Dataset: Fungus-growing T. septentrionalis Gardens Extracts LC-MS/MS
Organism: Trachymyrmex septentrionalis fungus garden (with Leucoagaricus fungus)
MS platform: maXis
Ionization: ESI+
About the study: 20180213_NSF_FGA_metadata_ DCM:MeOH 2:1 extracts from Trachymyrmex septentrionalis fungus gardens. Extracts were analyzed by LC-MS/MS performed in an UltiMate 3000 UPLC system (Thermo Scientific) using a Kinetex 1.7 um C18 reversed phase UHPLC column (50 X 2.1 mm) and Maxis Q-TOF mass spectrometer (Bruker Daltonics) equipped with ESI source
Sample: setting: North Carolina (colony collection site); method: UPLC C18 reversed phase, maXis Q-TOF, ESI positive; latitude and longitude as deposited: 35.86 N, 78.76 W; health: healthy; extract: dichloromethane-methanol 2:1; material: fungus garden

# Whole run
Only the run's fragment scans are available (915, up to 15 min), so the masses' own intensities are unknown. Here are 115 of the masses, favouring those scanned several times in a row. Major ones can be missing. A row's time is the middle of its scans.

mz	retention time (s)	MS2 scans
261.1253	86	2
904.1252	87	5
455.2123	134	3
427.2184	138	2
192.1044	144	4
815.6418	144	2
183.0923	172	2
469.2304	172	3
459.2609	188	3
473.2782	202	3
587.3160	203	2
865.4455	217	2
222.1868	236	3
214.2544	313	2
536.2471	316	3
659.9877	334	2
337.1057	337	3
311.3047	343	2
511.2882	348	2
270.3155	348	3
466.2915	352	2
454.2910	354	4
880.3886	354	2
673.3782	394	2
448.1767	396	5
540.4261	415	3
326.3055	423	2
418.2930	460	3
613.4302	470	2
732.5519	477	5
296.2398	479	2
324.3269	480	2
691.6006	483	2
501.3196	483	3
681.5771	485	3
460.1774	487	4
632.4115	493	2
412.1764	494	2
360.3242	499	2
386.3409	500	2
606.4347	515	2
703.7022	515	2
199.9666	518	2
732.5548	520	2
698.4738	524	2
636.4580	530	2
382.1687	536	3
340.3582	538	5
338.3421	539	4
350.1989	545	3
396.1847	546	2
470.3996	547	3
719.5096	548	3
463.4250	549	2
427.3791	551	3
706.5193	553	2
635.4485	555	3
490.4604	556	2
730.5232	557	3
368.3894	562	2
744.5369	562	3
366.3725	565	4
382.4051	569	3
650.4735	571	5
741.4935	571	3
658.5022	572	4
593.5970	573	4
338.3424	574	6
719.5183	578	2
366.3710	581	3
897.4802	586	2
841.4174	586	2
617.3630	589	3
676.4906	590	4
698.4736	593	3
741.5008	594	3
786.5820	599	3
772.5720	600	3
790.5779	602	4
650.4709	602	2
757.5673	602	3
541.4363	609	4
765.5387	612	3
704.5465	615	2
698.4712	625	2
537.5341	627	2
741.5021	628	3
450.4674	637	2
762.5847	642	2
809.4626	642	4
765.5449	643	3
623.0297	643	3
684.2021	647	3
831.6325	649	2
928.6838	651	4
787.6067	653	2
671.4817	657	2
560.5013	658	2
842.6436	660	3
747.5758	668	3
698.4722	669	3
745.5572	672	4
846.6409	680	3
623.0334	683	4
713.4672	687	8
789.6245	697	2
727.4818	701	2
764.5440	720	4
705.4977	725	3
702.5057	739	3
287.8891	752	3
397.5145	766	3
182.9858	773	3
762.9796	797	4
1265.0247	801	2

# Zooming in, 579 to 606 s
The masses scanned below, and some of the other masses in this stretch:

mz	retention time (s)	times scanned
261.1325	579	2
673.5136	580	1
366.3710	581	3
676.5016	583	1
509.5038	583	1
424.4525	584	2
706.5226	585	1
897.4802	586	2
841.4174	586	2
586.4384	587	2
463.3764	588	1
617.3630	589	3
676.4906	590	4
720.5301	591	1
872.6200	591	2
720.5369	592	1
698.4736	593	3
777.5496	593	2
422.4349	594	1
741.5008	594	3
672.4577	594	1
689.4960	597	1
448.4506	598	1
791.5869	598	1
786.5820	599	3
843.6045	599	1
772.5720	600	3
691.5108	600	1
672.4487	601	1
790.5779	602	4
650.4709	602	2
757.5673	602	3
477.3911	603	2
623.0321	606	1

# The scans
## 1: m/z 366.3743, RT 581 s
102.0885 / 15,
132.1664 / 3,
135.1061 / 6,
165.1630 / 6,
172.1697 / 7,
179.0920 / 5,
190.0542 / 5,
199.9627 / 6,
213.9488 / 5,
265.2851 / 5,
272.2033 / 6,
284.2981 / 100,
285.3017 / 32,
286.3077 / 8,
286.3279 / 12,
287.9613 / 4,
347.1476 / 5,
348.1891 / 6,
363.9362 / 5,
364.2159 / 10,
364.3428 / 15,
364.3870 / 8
Tentative composition C24H48NO+. Some main peaks are unassigned, so the spectrum may be mixed.

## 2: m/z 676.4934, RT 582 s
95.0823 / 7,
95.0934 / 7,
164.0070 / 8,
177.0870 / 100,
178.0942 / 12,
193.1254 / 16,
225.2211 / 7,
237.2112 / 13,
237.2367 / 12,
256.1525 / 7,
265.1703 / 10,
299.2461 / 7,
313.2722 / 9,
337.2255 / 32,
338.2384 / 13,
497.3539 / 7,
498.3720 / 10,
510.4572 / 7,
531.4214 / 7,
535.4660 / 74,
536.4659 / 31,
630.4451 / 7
Tentative composition C36H71NO8P+.

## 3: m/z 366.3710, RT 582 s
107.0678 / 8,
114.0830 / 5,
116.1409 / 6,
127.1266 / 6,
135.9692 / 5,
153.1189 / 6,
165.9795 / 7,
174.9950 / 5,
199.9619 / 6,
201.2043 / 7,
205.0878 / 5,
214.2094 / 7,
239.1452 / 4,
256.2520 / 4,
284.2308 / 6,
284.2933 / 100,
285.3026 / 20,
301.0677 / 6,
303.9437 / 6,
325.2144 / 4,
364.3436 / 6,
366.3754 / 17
[M+H]+ of C24H47NO; probably N-cyclohexyloctadecanamide, CCCCCCCCCCCCCCCCCC(=O)NC1CCCCC1 or a near isomer. This scan alone may not settle the call.
Annotated peaks: 284.2933 C18H38NO+ (C6H10 lost); 366.3754 C24H48NO+ (precursor)

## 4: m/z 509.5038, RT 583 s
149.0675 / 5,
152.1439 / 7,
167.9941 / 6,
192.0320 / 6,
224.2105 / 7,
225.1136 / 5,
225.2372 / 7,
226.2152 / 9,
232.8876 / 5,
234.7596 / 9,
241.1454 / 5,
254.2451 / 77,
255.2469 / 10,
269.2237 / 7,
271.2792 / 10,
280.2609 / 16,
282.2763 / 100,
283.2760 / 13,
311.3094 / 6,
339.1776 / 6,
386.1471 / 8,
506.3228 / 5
Composition C32H65N2O2+; not identified further. This scan alone may not settle the call. Some main peaks are unassigned, so the spectrum may be mixed.

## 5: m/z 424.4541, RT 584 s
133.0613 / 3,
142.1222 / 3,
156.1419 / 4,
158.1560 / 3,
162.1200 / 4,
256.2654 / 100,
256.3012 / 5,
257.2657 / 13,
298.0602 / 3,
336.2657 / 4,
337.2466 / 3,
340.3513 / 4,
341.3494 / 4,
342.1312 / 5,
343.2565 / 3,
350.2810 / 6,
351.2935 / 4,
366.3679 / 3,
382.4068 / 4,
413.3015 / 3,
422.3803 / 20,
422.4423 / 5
C28H58NO+; most likely C28H57NO as [M+H]+. No structure assigned.
Structure candidates for C28H57NO [M+H]+, most likely first: N-dodecylhexadecanamide, CCCCCCCCCCCCCCCC(=O)NCCCCCCCCCCCC: 0.20; something else: 0.80
Annotated peaks: 256.2654 C16H34NO+ (C12H24 lost); 256.3012 C17H38N+ (C11H20O lost)

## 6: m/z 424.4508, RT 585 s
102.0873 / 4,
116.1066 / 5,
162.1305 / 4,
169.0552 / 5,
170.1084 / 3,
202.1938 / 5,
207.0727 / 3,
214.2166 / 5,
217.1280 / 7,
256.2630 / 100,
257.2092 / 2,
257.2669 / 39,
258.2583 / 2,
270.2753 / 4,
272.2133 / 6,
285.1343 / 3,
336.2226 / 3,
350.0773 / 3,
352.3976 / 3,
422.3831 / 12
C28H58NO+; most likely C28H57NO as [M+H]+. No structure assigned.
Structure candidates for C28H57NO [M+H]+, most likely first: N-dodecylhexadecanamide, CCCCCCCCCCCCCCCC(=O)NCCCCCCCCCCCC: 0.20; something else: 0.80
Annotated peaks: 116.1066 C6H14NO+; 214.2166 C13H28NO+; 256.2630 C16H34NO+ (C12H24 lost)

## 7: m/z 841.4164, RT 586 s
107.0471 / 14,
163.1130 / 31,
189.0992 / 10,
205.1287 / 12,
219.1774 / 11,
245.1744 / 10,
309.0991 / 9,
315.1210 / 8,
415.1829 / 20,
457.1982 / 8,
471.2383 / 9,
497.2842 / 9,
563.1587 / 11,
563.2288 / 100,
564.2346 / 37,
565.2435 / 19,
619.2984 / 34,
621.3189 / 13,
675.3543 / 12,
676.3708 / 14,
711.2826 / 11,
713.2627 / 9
Tentative composition C49H61O12+. This scan alone may not settle the call.
Structure candidates for C49H60O12 [M+H]+, most likely first: CC(C)(C)c1cc(CCC(=O)OCC(COC(=O)CCc2ccc(O)cc2)(COC(=O)CCc2ccc(O)cc2)COC(=O)CCc2ccc(O)cc2)cc(C(C)(C)C)c1O: 0.14; something else: 0.86
Annotated peaks: 163.1130 C11H15O+; 245.1744 C13H25O4+; 309.0991 C15H17O7+; 315.1210 C18H19O5+; 415.1829 C16H31O12+; 471.2383 C27H35O7+; 497.2842 C37H37O+; 563.1587 C30H27O11+; 563.2288 C32H35O9+; 565.2435 C32H37O9+; 621.3189 C40H45O6+; 675.3543 C40H51O9+ (C9H10O3 lost); 711.2826 C41H43O11+ (C8H18O lost); 713.2627 C40H41O12+ (C9H20 lost)

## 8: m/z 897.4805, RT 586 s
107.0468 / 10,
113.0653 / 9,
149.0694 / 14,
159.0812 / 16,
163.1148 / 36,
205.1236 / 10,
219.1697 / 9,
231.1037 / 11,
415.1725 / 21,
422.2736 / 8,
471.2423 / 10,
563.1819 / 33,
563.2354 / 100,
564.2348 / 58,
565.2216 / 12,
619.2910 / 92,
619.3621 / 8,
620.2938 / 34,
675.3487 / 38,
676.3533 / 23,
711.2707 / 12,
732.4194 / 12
Tentative composition C53H69O12+.
Structure candidates for C53H68O12 [M+H]+, most likely first: CC(C)(C)c1cc(CCC(=O)OCC(COC(=O)CCc2ccc(O)cc2)(COC(=O)CCc2ccc(O)cc2)COC(=O)CCc2cc(C(C)(C)C)c(O)c(C(C)(C)C)c2)ccc1O (in silico): 0.14; something else: 0.86
Annotated peaks: 159.0812 C11H11O+; 205.1236 C13H17O2+; 471.2423 C20H39O12+; 564.2348 C32H36O9+•; 565.2216 C35H33O7+; 619.2910 C36H43O9+; 619.3621 C38H51O7+; 675.3487 C40H51O9+

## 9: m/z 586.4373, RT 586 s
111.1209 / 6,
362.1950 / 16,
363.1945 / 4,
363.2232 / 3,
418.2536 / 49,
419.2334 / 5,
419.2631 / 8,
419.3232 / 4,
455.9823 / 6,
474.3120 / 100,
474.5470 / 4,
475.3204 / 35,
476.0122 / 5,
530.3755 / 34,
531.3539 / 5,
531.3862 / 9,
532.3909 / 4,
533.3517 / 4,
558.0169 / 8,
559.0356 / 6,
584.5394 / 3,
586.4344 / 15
C36H61NO3P+; most likely C36H60NO3P as [M+H]+. No structure assigned. Likely class: Benzene and substituted derivatives.
Structure candidates for C36H60NO3P [M+H]+, most likely first: CCCCN(CCCC)P(=O)(Oc1ccc(C(C)(C)C)cc1C(C)(C)C)Oc1ccc(C(C)(C)C)cc1C(C)(C)C (in silico): 0.11; CC(C)(C)c1cc(C(C)(C)C)c(OP(N)(=O)Oc2c(C(C)(C)C)cc(C(C)(C)C)cc2C(C)(C)C)c(C(C)(C)C)c1 (in silico): 0.03; something else: 0.86
Annotated peaks: 418.2536 C24H37NO3P+ (C12H24 lost); 474.3120 C28H45NO3P+ (C8H16 lost); 475.3204 C28H46NO3P+•; 530.3755 C32H53NO3P+ (C4H8 lost); 586.4344 C36H61NO3P+ (precursor)

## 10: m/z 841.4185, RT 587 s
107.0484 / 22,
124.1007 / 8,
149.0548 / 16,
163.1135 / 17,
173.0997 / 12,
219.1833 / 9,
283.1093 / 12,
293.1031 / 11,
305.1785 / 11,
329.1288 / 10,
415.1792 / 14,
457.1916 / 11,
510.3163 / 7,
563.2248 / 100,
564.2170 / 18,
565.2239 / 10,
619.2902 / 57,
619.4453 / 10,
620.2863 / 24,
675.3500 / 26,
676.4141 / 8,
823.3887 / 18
Tentative composition C49H61O12+. This scan alone may not settle the call.
Structure candidates for C49H60O12 [M+H]+, most likely first: CC(C)(C)c1cc(CCC(=O)OCC(COC(=O)CCc2ccc(O)cc2)(COC(=O)CCc2ccc(O)cc2)COC(=O)CCc2ccc(O)cc2)cc(C(C)(C)C)c1O: 0.14; something else: 0.86
Annotated peaks: 107.0484 C7H7O+; 293.1031 C15H17O6+; 415.1792 C16H31O12+; 563.2248 C32H35O9+; 619.2902 C36H43O9+; 620.2863 C32H44O12+•

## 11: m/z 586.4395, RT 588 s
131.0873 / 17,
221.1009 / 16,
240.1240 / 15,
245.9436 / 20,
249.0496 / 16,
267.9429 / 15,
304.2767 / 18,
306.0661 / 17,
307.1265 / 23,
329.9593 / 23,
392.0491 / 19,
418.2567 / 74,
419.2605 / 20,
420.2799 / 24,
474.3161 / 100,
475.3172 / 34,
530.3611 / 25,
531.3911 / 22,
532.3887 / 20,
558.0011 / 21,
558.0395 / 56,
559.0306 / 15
Tentative composition C36H61NO3P+. This scan alone may not settle the call. Some main peaks are unassigned, so the spectrum may be mixed.

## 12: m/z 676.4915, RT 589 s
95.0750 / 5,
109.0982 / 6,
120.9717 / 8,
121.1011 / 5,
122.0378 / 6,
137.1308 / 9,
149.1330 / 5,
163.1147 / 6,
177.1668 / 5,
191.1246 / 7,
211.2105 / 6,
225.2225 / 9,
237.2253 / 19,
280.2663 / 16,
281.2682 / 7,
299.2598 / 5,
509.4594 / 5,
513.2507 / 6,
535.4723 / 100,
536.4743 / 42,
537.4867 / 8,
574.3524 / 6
Level 3: PE 31:1 | C36H70NO8P | [M+H]+.
Annotated peaks: 121.1011 C9H13+; 149.1330 C11H17+; 225.2225 C15H29O+; 299.2598 C18H35O3+; 535.4723 C34H63O4+ (C2H8NO4P lost); 537.4867 C34H65O4+ (C2H6NO4P lost)

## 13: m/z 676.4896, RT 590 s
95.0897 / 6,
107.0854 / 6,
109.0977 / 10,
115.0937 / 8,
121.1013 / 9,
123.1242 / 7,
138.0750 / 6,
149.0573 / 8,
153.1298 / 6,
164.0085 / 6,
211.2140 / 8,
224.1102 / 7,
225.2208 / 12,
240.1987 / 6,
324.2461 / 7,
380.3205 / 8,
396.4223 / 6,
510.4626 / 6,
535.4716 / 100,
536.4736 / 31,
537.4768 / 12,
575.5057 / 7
[M+H]+ of PE 31:1, C36H70NO8P (rule-based lipid annotation).
Annotated peaks: 107.0854 C8H11+; 121.1013 C9H13+; 138.0750 C4H12NO4+; 225.2208 C15H29O+; 396.4223 C26H54NO+; 535.4716 C34H63O4+ (C2H8NO4P lost)

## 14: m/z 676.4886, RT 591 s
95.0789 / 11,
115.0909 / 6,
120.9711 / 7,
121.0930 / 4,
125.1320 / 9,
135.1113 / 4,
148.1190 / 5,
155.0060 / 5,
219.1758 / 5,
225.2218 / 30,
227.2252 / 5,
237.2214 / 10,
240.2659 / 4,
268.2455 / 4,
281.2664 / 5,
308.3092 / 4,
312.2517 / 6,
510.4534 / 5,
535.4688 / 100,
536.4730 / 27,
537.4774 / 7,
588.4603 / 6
Fragments are those of a phosphatidylethanolamine. Mass fits PE 31:1, C36H70NO8P, as [M+H]+.
Annotated peaks: 125.1320 C9H17+; 219.1758 C15H23O+; 225.2218 C15H29O+; 237.2214 C16H29O+; 312.2517 C18H34NO3+; 510.4534 C31H60NO4+ (C5H11O4P lost); 535.4688 C34H63O4+ (C2H8NO4P lost); 588.4603 C36H62NO5+

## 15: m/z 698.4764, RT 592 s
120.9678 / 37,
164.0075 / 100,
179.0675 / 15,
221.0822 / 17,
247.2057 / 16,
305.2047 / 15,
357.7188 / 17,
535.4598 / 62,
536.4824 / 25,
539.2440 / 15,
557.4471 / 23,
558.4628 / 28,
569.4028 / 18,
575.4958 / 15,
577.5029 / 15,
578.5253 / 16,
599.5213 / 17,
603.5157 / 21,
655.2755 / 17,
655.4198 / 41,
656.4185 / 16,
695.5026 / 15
Appears at about the same time as scan 12, and together they fit one molecule, C36H70NO8P, as [M+H]+ there and [M+Na]+ here. Probably PE 31:1, C36H70NO8P, as [M+Na]+. This ion alone may not settle the call.
Annotated peaks: 120.9678 C2H2O4P+; 164.0075 C2H8NNaO4P+; 179.0675 C8H12NaO3+; 221.0822 C12H13O4+; 247.2057 C17H27O+

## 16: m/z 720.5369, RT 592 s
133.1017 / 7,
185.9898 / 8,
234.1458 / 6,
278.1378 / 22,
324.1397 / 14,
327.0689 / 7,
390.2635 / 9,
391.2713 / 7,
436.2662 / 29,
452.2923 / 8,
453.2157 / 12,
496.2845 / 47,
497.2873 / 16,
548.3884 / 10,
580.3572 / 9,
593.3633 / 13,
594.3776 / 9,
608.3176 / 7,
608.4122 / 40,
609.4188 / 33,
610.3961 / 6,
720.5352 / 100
By mass alone: 133.1017 C10H13+.

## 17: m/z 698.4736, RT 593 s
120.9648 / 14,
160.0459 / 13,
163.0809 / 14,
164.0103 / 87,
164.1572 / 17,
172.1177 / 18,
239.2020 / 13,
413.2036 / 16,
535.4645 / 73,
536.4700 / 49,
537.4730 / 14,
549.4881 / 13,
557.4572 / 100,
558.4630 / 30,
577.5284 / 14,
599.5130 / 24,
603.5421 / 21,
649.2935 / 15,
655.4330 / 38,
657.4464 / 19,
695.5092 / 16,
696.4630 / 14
Elutes with scan 12, and the two masses fit one molecule, C36H70NO8P, as [M+H]+ there and [M+Na]+ here. Tentatively the lipid PE 31:1 (C36H70NO8P, [M+Na]+).
Annotated peaks: 239.2020 C15H27O2+; 536.4700 C33H62NO4+ (C3H8NaO4P lost); 655.4330 C34H65NaO8P+ (C2H5N lost)

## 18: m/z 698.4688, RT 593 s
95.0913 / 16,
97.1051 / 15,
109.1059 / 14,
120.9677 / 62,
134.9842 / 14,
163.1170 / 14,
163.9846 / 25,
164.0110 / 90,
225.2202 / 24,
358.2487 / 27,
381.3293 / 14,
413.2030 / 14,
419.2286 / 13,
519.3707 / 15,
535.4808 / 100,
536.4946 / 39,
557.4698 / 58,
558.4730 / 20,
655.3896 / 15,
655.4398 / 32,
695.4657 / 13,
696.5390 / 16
Elutes with scan 12, and together they fit one molecule, C36H70NO8P, as [M+H]+ there and [M+Na]+ here. That would make the ion C36H70NNaO8P+.
Annotated peaks: 120.9677 C2H2O4P+; 134.9842 C3H4O4P+; 225.2202 C15H29O+

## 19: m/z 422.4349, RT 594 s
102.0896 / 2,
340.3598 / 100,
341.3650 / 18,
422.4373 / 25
[M+H]+ of C28H55NO; probably N-cyclohexyldocosanamide, CCCCCCCCCCCCCCCCCCCCCC(=O)NC1CCCCC1 or a near isomer. Likely class: Fatty Acyls.
Annotated peaks: 340.3598 C22H46NO+ (C6H10 lost); 422.4373 C28H56NO+ (precursor)

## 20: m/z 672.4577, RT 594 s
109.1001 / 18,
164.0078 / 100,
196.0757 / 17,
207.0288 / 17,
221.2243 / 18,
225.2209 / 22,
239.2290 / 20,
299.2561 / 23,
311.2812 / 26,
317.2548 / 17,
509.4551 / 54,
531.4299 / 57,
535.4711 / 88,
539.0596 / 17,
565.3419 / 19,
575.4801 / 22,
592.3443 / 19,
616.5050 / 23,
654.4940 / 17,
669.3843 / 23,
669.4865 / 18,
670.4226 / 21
Tentative composition C34H68NNaO8P+.
Annotated peaks: 164.0078 C2H8NNaO4P+; 196.0757 C13H10NO+; 207.0288 C10H7O5+; 225.2209 C15H29O+; 299.2561 C18H35O3+; 535.4711 C32H64NaO4+ (C2H4NO4P lost); 575.4801 C33H68O5P+ (CNNaO3 lost)

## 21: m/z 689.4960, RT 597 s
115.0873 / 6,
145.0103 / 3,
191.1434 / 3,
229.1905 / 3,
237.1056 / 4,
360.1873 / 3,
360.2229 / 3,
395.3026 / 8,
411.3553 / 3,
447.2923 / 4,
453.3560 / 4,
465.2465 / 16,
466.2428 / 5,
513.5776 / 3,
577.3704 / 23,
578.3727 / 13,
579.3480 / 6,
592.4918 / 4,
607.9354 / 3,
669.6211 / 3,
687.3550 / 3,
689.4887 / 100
By mass alone: 115.0873 C5H11N2O+.

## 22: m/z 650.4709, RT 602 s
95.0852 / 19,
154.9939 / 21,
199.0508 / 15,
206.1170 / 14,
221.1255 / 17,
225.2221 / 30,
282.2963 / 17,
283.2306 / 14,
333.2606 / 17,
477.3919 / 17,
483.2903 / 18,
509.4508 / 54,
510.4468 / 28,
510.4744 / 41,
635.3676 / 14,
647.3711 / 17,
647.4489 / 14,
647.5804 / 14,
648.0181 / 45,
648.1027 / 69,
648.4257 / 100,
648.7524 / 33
Losses from the precursor: C2H8NO4P to 509.4508. By mass alone: 95.0852 C7H11+.

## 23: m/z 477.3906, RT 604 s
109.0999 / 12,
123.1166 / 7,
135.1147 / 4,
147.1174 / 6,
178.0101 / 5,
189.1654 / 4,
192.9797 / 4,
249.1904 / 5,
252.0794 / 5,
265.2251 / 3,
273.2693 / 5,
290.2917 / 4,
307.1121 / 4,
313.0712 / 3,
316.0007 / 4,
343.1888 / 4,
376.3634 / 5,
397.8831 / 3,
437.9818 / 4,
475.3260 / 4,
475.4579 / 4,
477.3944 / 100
By mass alone: 147.1174 C11H15+, 123.1166 C9H15+.

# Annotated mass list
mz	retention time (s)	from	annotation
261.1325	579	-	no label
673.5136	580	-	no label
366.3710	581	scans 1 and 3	likely N-cyclohexyloctadecanamide or an isomer, C24H47NO [M+H]+, usually a lab contaminant
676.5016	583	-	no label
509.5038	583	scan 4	probably C32H65N2O2+ (the spectrum may be mixed)
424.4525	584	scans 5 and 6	probably C28H57NO [M+H]+
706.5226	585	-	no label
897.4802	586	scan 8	tentatively C53H69O12+
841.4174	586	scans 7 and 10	tentatively C49H61O12+
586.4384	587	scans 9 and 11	probably C36H60NO3P [M+H]+
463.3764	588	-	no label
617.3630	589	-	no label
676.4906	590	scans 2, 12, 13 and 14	PE 31:1, C36H70NO8P [M+H]+
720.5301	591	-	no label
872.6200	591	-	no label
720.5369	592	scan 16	no label
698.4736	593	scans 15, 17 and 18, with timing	probably [M+Na]+ of the molecule that gives 676.4906 (PE 31:1)
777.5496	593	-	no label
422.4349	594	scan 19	likely N-cyclohexyldocosanamide or an isomer, C28H55NO [M+H]+, usually a lab contaminant
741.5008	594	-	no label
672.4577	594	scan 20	tentatively C34H68NNaO8P+
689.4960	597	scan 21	no label
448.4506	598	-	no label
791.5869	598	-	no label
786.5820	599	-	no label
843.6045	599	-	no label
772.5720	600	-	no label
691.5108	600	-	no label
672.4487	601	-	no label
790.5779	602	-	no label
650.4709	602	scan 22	no label
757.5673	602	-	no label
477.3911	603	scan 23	no label
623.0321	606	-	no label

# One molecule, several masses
- At 590 s, 2 masses probably come from one molecule, PE 31:1 (C36H70NO8P): 676.4906 [M+H]+ and 698.4736 [M+Na]+.